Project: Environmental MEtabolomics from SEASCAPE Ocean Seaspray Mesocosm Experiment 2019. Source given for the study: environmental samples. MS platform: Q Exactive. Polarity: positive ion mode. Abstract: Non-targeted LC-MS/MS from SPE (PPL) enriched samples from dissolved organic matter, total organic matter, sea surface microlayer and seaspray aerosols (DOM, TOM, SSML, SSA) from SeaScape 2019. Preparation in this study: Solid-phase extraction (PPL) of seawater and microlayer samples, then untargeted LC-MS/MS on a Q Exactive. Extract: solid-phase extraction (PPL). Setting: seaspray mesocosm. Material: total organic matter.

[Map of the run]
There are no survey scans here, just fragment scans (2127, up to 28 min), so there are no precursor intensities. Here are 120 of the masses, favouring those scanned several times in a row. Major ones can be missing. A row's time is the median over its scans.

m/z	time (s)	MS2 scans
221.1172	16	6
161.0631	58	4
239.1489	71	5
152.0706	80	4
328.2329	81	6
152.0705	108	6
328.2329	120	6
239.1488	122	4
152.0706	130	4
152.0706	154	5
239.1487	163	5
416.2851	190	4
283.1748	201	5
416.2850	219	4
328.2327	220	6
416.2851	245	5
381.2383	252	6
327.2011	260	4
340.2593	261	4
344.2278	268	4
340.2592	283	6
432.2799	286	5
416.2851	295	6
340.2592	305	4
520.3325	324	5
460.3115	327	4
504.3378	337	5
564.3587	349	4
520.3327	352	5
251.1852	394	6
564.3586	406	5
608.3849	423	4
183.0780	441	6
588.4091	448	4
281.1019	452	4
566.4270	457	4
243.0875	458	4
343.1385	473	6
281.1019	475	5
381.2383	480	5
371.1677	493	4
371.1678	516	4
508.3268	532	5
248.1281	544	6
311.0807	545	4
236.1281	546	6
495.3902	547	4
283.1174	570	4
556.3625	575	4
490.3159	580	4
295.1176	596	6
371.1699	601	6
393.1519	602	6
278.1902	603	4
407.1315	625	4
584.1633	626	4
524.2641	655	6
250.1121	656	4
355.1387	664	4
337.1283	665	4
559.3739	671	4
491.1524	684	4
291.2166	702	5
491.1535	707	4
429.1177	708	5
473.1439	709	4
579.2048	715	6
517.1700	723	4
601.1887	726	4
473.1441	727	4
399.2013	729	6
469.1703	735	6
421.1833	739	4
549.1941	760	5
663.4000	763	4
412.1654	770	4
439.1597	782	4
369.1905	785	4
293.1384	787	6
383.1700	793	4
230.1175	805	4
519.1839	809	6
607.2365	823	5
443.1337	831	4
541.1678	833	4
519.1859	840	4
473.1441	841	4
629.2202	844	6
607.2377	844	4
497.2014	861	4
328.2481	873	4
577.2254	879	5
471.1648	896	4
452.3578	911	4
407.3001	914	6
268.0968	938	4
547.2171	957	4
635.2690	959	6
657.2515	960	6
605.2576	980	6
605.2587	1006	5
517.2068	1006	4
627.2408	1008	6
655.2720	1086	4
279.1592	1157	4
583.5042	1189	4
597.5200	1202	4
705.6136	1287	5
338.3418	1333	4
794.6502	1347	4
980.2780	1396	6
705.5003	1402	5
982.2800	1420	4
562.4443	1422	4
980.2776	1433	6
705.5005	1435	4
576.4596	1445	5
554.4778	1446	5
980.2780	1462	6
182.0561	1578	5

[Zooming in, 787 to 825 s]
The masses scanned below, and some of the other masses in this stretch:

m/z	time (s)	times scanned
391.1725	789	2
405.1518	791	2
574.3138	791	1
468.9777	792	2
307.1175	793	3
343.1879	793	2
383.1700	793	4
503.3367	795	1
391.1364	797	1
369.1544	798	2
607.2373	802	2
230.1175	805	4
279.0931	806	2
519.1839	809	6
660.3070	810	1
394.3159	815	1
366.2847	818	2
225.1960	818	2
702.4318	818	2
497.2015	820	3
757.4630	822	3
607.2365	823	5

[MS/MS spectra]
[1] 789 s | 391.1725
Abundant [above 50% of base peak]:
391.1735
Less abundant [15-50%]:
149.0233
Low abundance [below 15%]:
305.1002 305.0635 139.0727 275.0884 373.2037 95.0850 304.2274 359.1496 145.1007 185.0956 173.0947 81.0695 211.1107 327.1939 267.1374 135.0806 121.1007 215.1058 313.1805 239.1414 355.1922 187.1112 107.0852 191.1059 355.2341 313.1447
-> Tentative composition C19H28NaO7+. (p = 0.65).
Peak formulas, by exact mass: m/z 81.0695 C6H9+; m/z 95.0850 C7H11+; m/z 107.0852 C8H11+; m/z 121.1007 C9H13+; m/z 135.0806 C9H11O+; m/z 139.0727 C6H12NaO2+; m/z 145.1007 C11H13+; m/z 149.0233 C8H5O3+; m/z 185.0956 C13H13O+; m/z 187.1112 C13H15O+; m/z 191.1059 C12H15O2+; m/z 211.1107 C15H15O+; m/z 215.1058 C14H15O2+; m/z 239.1414 C15H20NaO+; m/z 267.1374 C18H19O2+; m/z 275.0884 C13H16NaO5+; m/z 305.0635 C13H14NaO7+ (C6H14 lost); m/z 305.1002 C14H18NaO6+ (C5H10O lost); m/z 391.1735 C19H28NaO7+ precursor

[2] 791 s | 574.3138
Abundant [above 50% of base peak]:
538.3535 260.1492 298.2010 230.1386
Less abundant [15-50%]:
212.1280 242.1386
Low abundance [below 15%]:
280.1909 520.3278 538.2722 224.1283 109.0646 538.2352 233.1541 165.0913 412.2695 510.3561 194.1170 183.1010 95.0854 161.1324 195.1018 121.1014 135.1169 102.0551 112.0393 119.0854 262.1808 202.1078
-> Small ions: 165.0913 C10H13O2+, 161.1324 C12H17+, 121.1014 C9H13+, 109.0646 C7H9O+, 95.0854 C7H11+. No confident formula. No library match.

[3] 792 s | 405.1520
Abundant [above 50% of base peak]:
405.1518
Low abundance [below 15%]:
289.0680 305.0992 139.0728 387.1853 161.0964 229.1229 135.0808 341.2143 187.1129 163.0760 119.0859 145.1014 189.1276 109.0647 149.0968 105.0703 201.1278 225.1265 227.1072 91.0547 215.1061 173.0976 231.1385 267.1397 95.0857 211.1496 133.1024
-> Tentative composition C19H26NaO8+. (p = 0.82).
Peak formulas, by exact mass: m/z 91.0547 C7H7+; m/z 95.0857 C7H11+; m/z 105.0703 C8H9+; m/z 109.0647 C7H9O+; m/z 119.0859 C9H11+; m/z 135.0808 C9H11O+; m/z 139.0728 C6H12NaO2+; m/z 145.1014 C11H13+; m/z 149.0968 C10H13O+; m/z 161.0964 C11H13O+; m/z 163.0760 C10H11O2+; m/z 189.1276 C13H17O+; m/z 201.1278 C14H17O+; m/z 215.1061 C14H15O2+; m/z 225.1265 C16H17O+; m/z 227.1072 C15H15O2+; m/z 229.1229 C15H17O2+; m/z 231.1385 C15H19O2+; m/z 289.0680 C13H14NaO6+; m/z 305.0992 C14H18NaO6+; m/z 405.1518 C19H26NaO8+ precursor

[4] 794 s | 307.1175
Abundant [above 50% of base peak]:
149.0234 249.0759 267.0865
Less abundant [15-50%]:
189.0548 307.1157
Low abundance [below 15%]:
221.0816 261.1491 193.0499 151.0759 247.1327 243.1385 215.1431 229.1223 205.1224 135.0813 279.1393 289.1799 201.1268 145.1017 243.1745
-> Tentative composition C16H19O6+. (p = 0.72).
Peak formulas, by exact mass: m/z 149.0234 C8H5O3+; m/z 189.0548 C11H9O3+; m/z 221.0816 C12H13O4+ (C4H6O2 lost); m/z 249.0759 C13H13O5+ (C3H6O lost); m/z 267.0865 C13H15O6+ (C3H4 lost); m/z 307.1157 C16H19O6+ precursor

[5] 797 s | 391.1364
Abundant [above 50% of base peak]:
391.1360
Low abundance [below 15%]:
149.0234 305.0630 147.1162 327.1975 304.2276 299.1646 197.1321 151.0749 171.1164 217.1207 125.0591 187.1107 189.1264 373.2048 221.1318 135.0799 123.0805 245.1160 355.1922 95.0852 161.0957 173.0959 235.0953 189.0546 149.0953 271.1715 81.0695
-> Tentative composition C18H24NaO8+. (p = 0.83).
Peak formulas, by exact mass: m/z 81.0695 C6H9+; m/z 95.0852 C7H11+; m/z 123.0805 C8H11O+; m/z 125.0591 C7H9O2+; m/z 135.0799 C9H11O+; m/z 147.1162 C11H15+; m/z 149.0234 C8H5O3+; m/z 149.0953 C10H13O+; m/z 151.0749 C9H11O2+; m/z 161.0957 C11H13O+; m/z 171.1164 C13H15+; m/z 173.0959 C12H13O+; m/z 187.1107 C13H15O+; m/z 189.0546 C11H9O3+; m/z 189.1264 C13H17O+; m/z 197.1321 C15H17+; m/z 217.1207 C12H18NaO2+; m/z 221.1318 C17H17+; m/z 305.0630 C13H14NaO7+ (C5H10O lost); m/z 391.1360 C18H24NaO8+ precursor

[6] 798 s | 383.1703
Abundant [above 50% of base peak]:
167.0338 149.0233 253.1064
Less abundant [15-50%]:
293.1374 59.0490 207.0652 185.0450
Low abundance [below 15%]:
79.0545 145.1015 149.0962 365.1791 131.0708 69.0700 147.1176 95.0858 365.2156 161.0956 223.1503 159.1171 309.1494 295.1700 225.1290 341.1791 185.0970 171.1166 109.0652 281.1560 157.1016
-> C19H27O8+; most likely C19H26O8 as [M+H]+. No structure assigned. (p = 0.72). Likely class: Benzene and substituted derivatives.
Peak formulas, by exact mass: m/z 59.0490 C3H7O+; m/z 69.0700 C5H9+; m/z 79.0545 C6H7+; m/z 95.0858 C7H11+; m/z 109.0652 C7H9O+; m/z 131.0708 C6H11O3+; m/z 145.1015 C11H13+; m/z 147.1176 C11H15+; m/z 149.0233 C8H5O3+; m/z 149.0962 C10H13O+; m/z 157.1016 C12H13+; m/z 159.1171 C12H15+; m/z 161.0956 C11H13O+; m/z 167.0338 C8H7O4+; m/z 171.1166 C13H15+; m/z 185.0450 C8H9O5+; m/z 207.0652 C11H11O4+; m/z 253.1064 C13H17O5+; m/z 293.1374 C16H21O5+ (C3H6O3 lost)

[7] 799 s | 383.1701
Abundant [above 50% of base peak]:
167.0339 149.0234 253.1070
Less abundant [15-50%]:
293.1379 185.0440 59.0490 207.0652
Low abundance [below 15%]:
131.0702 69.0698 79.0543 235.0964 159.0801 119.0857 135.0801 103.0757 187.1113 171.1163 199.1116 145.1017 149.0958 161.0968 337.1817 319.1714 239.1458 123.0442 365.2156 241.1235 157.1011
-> C19H27O8+; most likely C19H26O8 as [M+H]+. No structure assigned. (p = 0.72). Likely class: Benzene and substituted derivatives.
Peak formulas, by exact mass: m/z 59.0490 C3H7O+; m/z 69.0698 C5H9+; m/z 79.0543 C6H7+; m/z 103.0757 C5H11O2+; m/z 119.0857 C9H11+; m/z 123.0442 C7H7O2+; m/z 131.0702 C6H11O3+; m/z 135.0801 C9H11O+; m/z 145.1017 C11H13+; m/z 149.0234 C8H5O3+; m/z 149.0958 C10H13O+; m/z 159.0801 C11H11O+; m/z 161.0968 C11H13O+; m/z 167.0339 C8H7O4+; m/z 171.1163 C13H15+; m/z 185.0440 C8H9O5+; m/z 187.1113 C13H15O+; m/z 199.1116 C14H15O+; m/z 207.0652 C11H11O4+; m/z 235.0964 C13H15O4+; m/z 253.1070 C13H17O5+; m/z 293.1379 C16H21O5+ (C3H6O3 lost)

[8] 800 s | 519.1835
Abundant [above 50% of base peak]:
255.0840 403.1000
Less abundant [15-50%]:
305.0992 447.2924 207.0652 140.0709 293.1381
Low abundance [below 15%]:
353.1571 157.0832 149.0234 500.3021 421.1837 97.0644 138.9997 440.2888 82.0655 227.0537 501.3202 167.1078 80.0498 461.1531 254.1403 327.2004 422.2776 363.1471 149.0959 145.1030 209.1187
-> C24H32NaO11+; most likely C24H32O11 as [M+Na]+. No structure assigned. (p = 0.90). Likely class: Carboxylic acids and derivatives. A better scan would help confirm this.
Peak formulas, by exact mass: m/z 97.0644 C6H9O+; m/z 138.9997 C4H4NaO4+; m/z 149.0234 C8H5O3+; m/z 149.0959 C10H13O+; m/z 157.0832 C6H14NaO3+; m/z 207.0652 C11H11O4+; m/z 255.0840 C10H16NaO6+; m/z 293.1381 C16H21O5+; m/z 305.0992 C14H18NaO6+; m/z 353.1571 C16H26NaO7+; m/z 403.1000 C18H20NaO9+; m/z 421.1837 C20H30NaO8+ (C4H2O3 lost)

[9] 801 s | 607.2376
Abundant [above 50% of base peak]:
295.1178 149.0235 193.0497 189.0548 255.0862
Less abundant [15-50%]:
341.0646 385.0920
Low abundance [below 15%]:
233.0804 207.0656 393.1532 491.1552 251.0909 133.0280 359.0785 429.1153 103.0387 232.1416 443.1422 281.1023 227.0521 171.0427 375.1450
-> Tentative composition C28H40NaO13+. A better scan would help confirm this. (p = 0.68).
Peak formulas, by exact mass: m/z 103.0387 C4H7O3+; m/z 133.0280 C8H5O2+; m/z 149.0235 C8H5O3+; m/z 189.0548 C11H9O3+; m/z 193.0497 C10H9O4+; m/z 207.0656 C11H11O4+; m/z 233.0804 C13H13O4+; m/z 251.0909 C13H15O5+; m/z 255.0862 C12H15O6+; m/z 295.1178 C15H19O6+; m/z 359.0785 C9H20NaO13+; m/z 393.1532 C20H25O8+; m/z 429.1153 C20H22NaO9+

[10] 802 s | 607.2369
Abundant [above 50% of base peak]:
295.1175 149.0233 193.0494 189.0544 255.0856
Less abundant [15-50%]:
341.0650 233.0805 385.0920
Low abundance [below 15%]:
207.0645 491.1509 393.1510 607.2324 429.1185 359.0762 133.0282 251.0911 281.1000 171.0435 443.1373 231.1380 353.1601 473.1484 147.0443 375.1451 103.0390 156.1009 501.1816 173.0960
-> Tentative composition C28H40NaO13+. A better scan would help confirm this. (p = 0.66).
Peak formulas, by exact mass: m/z 133.0282 C8H5O2+; m/z 149.0233 C8H5O3+; m/z 171.0435 C11H7O2+; m/z 189.0544 C11H9O3+; m/z 193.0494 C10H9O4+; m/z 207.0645 C11H11O4+; m/z 233.0805 C13H13O4+; m/z 251.0911 C13H15O5+; m/z 255.0856 C12H15O6+; m/z 281.1000 C12H18NaO6+; m/z 295.1175 C15H19O6+; m/z 393.1510 C18H26NaO8+; m/z 491.1509 C22H28NaO11+; m/z 607.2324 C28H40NaO13+ precursor

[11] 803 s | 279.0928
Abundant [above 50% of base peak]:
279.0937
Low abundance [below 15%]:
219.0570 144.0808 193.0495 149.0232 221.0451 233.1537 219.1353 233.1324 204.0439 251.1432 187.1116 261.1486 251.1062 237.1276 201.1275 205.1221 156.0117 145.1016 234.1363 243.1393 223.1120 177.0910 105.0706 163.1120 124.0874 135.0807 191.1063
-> The ion is C18H16OP+.

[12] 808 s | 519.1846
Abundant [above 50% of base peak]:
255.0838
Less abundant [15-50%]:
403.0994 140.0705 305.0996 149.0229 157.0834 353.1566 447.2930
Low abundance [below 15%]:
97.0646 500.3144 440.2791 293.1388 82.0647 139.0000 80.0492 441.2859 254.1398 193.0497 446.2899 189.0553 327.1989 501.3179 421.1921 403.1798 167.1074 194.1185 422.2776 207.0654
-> C24H32NaO11+; most likely C24H32O11 as [M+Na]+. No structure assigned. A better scan would help confirm this. (p = 0.80).
Peak formulas, by exact mass: m/z 97.0646 C6H9O+; m/z 139.0000 C4H4NaO4+; m/z 149.0229 C8H5O3+; m/z 157.0834 C6H14NaO3+; m/z 167.1074 C10H15O2+; m/z 189.0553 C11H9O3+; m/z 193.0497 C10H9O4+; m/z 207.0654 C11H11O4+; m/z 255.0838 C10H16NaO6+; m/z 293.1388 C16H21O5+; m/z 305.0996 C14H18NaO6+; m/z 353.1566 C16H26NaO7+; m/z 403.0994 C18H20NaO9+

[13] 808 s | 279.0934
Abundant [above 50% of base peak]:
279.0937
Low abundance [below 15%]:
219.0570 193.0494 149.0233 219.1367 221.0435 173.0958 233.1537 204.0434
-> The ion is C18H16OP+.

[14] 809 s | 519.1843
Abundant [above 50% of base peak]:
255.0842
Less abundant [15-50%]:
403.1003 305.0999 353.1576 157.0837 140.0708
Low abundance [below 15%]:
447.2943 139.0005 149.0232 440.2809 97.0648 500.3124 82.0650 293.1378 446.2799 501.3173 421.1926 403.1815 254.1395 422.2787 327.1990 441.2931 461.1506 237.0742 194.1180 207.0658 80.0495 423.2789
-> C24H32NaO11+; most likely C24H32O11 as [M+Na]+. No structure assigned. A better scan would help confirm this. (p = 0.81).
Peak formulas, by exact mass: m/z 97.0648 C6H9O+; m/z 139.0005 C4H4NaO4+; m/z 149.0232 C8H5O3+; m/z 157.0837 C6H14NaO3+; m/z 237.0742 C10H14NaO5+; m/z 255.0842 C10H16NaO6+; m/z 293.1378 C16H21O5+; m/z 305.0999 C14H18NaO6+; m/z 353.1576 C16H26NaO7+; m/z 403.1003 C18H20NaO9+

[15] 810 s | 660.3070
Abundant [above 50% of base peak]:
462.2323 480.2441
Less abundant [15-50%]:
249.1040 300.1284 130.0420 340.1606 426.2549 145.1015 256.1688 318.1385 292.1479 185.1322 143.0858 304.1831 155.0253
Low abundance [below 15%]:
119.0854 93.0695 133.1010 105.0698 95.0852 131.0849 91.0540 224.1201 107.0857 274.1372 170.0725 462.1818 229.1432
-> Losses from the precursor: C6H12O6 to 480.2441. Small ions: 145.1015 C11H13+, 143.0858 C11H11+, 133.1010 C10H13+, 119.0854 C9H11+, 107.0857 C8H11+, 105.0698 C8H9+, 95.0852 C7H11+, 93.0695 C7H9+, 91.0540 C7H7+. No confident formula. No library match.

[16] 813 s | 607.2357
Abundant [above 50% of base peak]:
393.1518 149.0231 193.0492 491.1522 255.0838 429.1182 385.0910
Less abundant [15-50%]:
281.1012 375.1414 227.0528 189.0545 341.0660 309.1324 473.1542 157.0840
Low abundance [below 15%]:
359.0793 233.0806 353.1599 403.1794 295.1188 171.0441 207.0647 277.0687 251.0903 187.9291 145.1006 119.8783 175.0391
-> C28H40NaO13+; most likely C28H40O13 as [M+Na]+. No structure assigned. (p = 0.79).
Peak formulas, by exact mass: m/z 145.1006 C11H13+; m/z 149.0231 C8H5O3+; m/z 157.0840 C6H14NaO3+; m/z 171.0441 C11H7O2+; m/z 175.0391 C10H7O3+; m/z 189.0545 C11H9O3+; m/z 193.0492 C10H9O4+; m/z 207.0647 C11H11O4+; m/z 227.0528 C8H12NaO6+; m/z 233.0806 C13H13O4+; m/z 251.0903 C13H15O5+; m/z 255.0838 C10H16NaO6+; m/z 277.0687 C12H14NaO6+; m/z 281.1012 C14H17O6+; m/z 309.1324 C16H21O6+; m/z 353.1599 C18H25O7+; m/z 359.0793 C9H20NaO13+; m/z 375.1414 C18H24NaO7+; m/z 393.1518 C18H26NaO8+; m/z 491.1522 C22H28NaO11+

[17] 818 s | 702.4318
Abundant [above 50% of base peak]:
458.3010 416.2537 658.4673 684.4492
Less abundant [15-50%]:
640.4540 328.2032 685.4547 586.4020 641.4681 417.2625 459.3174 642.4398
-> Tentative composition C38H60N3O9+. A better scan would help confirm this.

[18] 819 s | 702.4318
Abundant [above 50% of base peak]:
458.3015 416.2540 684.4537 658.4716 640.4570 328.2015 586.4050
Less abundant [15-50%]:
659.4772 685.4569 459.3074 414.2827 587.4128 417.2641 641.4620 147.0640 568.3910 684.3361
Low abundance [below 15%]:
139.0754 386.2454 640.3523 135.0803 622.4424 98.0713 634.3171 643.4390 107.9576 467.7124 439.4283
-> Tentative composition C38H60N3O9+. A better scan would help confirm this.

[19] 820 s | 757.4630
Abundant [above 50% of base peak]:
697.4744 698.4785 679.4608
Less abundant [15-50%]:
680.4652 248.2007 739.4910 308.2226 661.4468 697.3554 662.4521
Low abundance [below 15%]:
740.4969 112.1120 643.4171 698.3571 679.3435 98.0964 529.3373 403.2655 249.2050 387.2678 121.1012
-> Tentative composition C42H65N2O10+. A better scan would help confirm this.

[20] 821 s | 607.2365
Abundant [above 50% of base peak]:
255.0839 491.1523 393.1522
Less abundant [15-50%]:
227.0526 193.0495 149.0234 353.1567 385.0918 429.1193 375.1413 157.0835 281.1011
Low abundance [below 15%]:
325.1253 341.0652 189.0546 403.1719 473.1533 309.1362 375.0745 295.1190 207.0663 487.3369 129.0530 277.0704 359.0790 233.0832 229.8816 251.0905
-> C28H40NaO13+; most likely C28H40O13 as [M+Na]+. No structure assigned. (p = 0.80).
Peak formulas, by exact mass: m/z 129.0530 C4H10NaO3+; m/z 149.0234 C8H5O3+; m/z 157.0835 C6H14NaO3+; m/z 189.0546 C11H9O3+; m/z 193.0495 C10H9O4+; m/z 227.0526 C8H12NaO6+; m/z 251.0905 C13H15O5+; m/z 255.0839 C10H16NaO6+; m/z 277.0704 C14H13O6+; m/z 281.1011 C14H17O6+; m/z 325.1253 C14H22NaO7+; m/z 353.1567 C16H26NaO7+; m/z 359.0790 C9H20NaO13+; m/z 375.1413 C18H24NaO7+; m/z 393.1522 C18H26NaO8+; m/z 403.1719 C20H28NaO7+; m/z 491.1523 C22H28NaO11+

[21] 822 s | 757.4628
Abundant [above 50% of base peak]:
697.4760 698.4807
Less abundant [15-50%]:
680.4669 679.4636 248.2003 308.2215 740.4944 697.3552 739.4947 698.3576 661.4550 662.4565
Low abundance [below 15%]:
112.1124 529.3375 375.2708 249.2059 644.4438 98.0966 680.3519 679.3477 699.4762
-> Tentative composition C42H65N2O10+. A better scan would help confirm this.

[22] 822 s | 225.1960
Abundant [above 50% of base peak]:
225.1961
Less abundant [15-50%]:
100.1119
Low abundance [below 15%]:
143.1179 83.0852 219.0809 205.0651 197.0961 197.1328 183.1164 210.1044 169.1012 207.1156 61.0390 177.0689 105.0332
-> Likely Dicyclohexylurea, O=C(NC1CCCCC1)NC1CCCCC1 (C13H24N2O, [M+H]+). (p = 0.85). Likely class: Organic carbonic acids and derivatives.
Structure candidates for C13H24N2O [M+H]+, most likely first: Dicyclohexylurea, O=C(NC1CCCCC1)NC1CCCCC1, p=85%; none of these, p=15%
Peak formulas, by exact mass: m/z 83.0852 C6H11+ (piece *C1CCCCC1); m/z 100.1119 C6H14N+ (piece *NC1CCCCC1); m/z 143.1179 C7H15N2O+ (piece *NC(=O)NC1CCCCC1); m/z 225.1961 C13H25N2O+ precursor

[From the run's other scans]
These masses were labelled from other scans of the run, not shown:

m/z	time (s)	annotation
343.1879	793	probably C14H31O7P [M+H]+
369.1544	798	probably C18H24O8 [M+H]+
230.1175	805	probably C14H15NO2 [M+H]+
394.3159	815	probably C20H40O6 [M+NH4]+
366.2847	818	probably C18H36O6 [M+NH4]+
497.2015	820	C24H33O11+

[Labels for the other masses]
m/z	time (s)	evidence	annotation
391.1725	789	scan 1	tentatively C19H28NaO7+
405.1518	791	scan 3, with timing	probably [M+Na]+ of the molecule that gives 383.1700 (C19H26O8)
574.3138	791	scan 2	unassigned
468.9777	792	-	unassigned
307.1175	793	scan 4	tentatively C16H19O6+
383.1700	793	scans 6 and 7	probably C19H26O8 [M+H]+
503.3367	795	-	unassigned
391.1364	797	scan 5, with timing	probably [M+Na]+ of the molecule that gives 369.1544 (C18H24O8)
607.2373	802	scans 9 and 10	tentatively C28H40NaO13+
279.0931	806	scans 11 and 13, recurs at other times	probably C18H16OP+ (perhaps background, or a peak's tail)
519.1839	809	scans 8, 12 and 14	probably C24H32O11 [M+Na]+
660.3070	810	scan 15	unassigned
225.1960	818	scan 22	likely Dicyclohexylurea, C13H24N2O [M+H]+, usually a lab contaminant
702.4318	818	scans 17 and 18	tentatively C38H60N3O9+
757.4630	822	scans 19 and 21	tentatively C42H65N2O10+
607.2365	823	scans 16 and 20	probably C28H40O13 [M+Na]+

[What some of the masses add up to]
- At 793 s, 2 masses probably come from one molecule, C19H26O8: 383.1700 [M+H]+ and 405.1518 [M+Na]+.
- At 798 s, 2 masses probably come from one molecule, C18H24O8: 369.1544 [M+H]+ and 391.1364 [M+Na]+.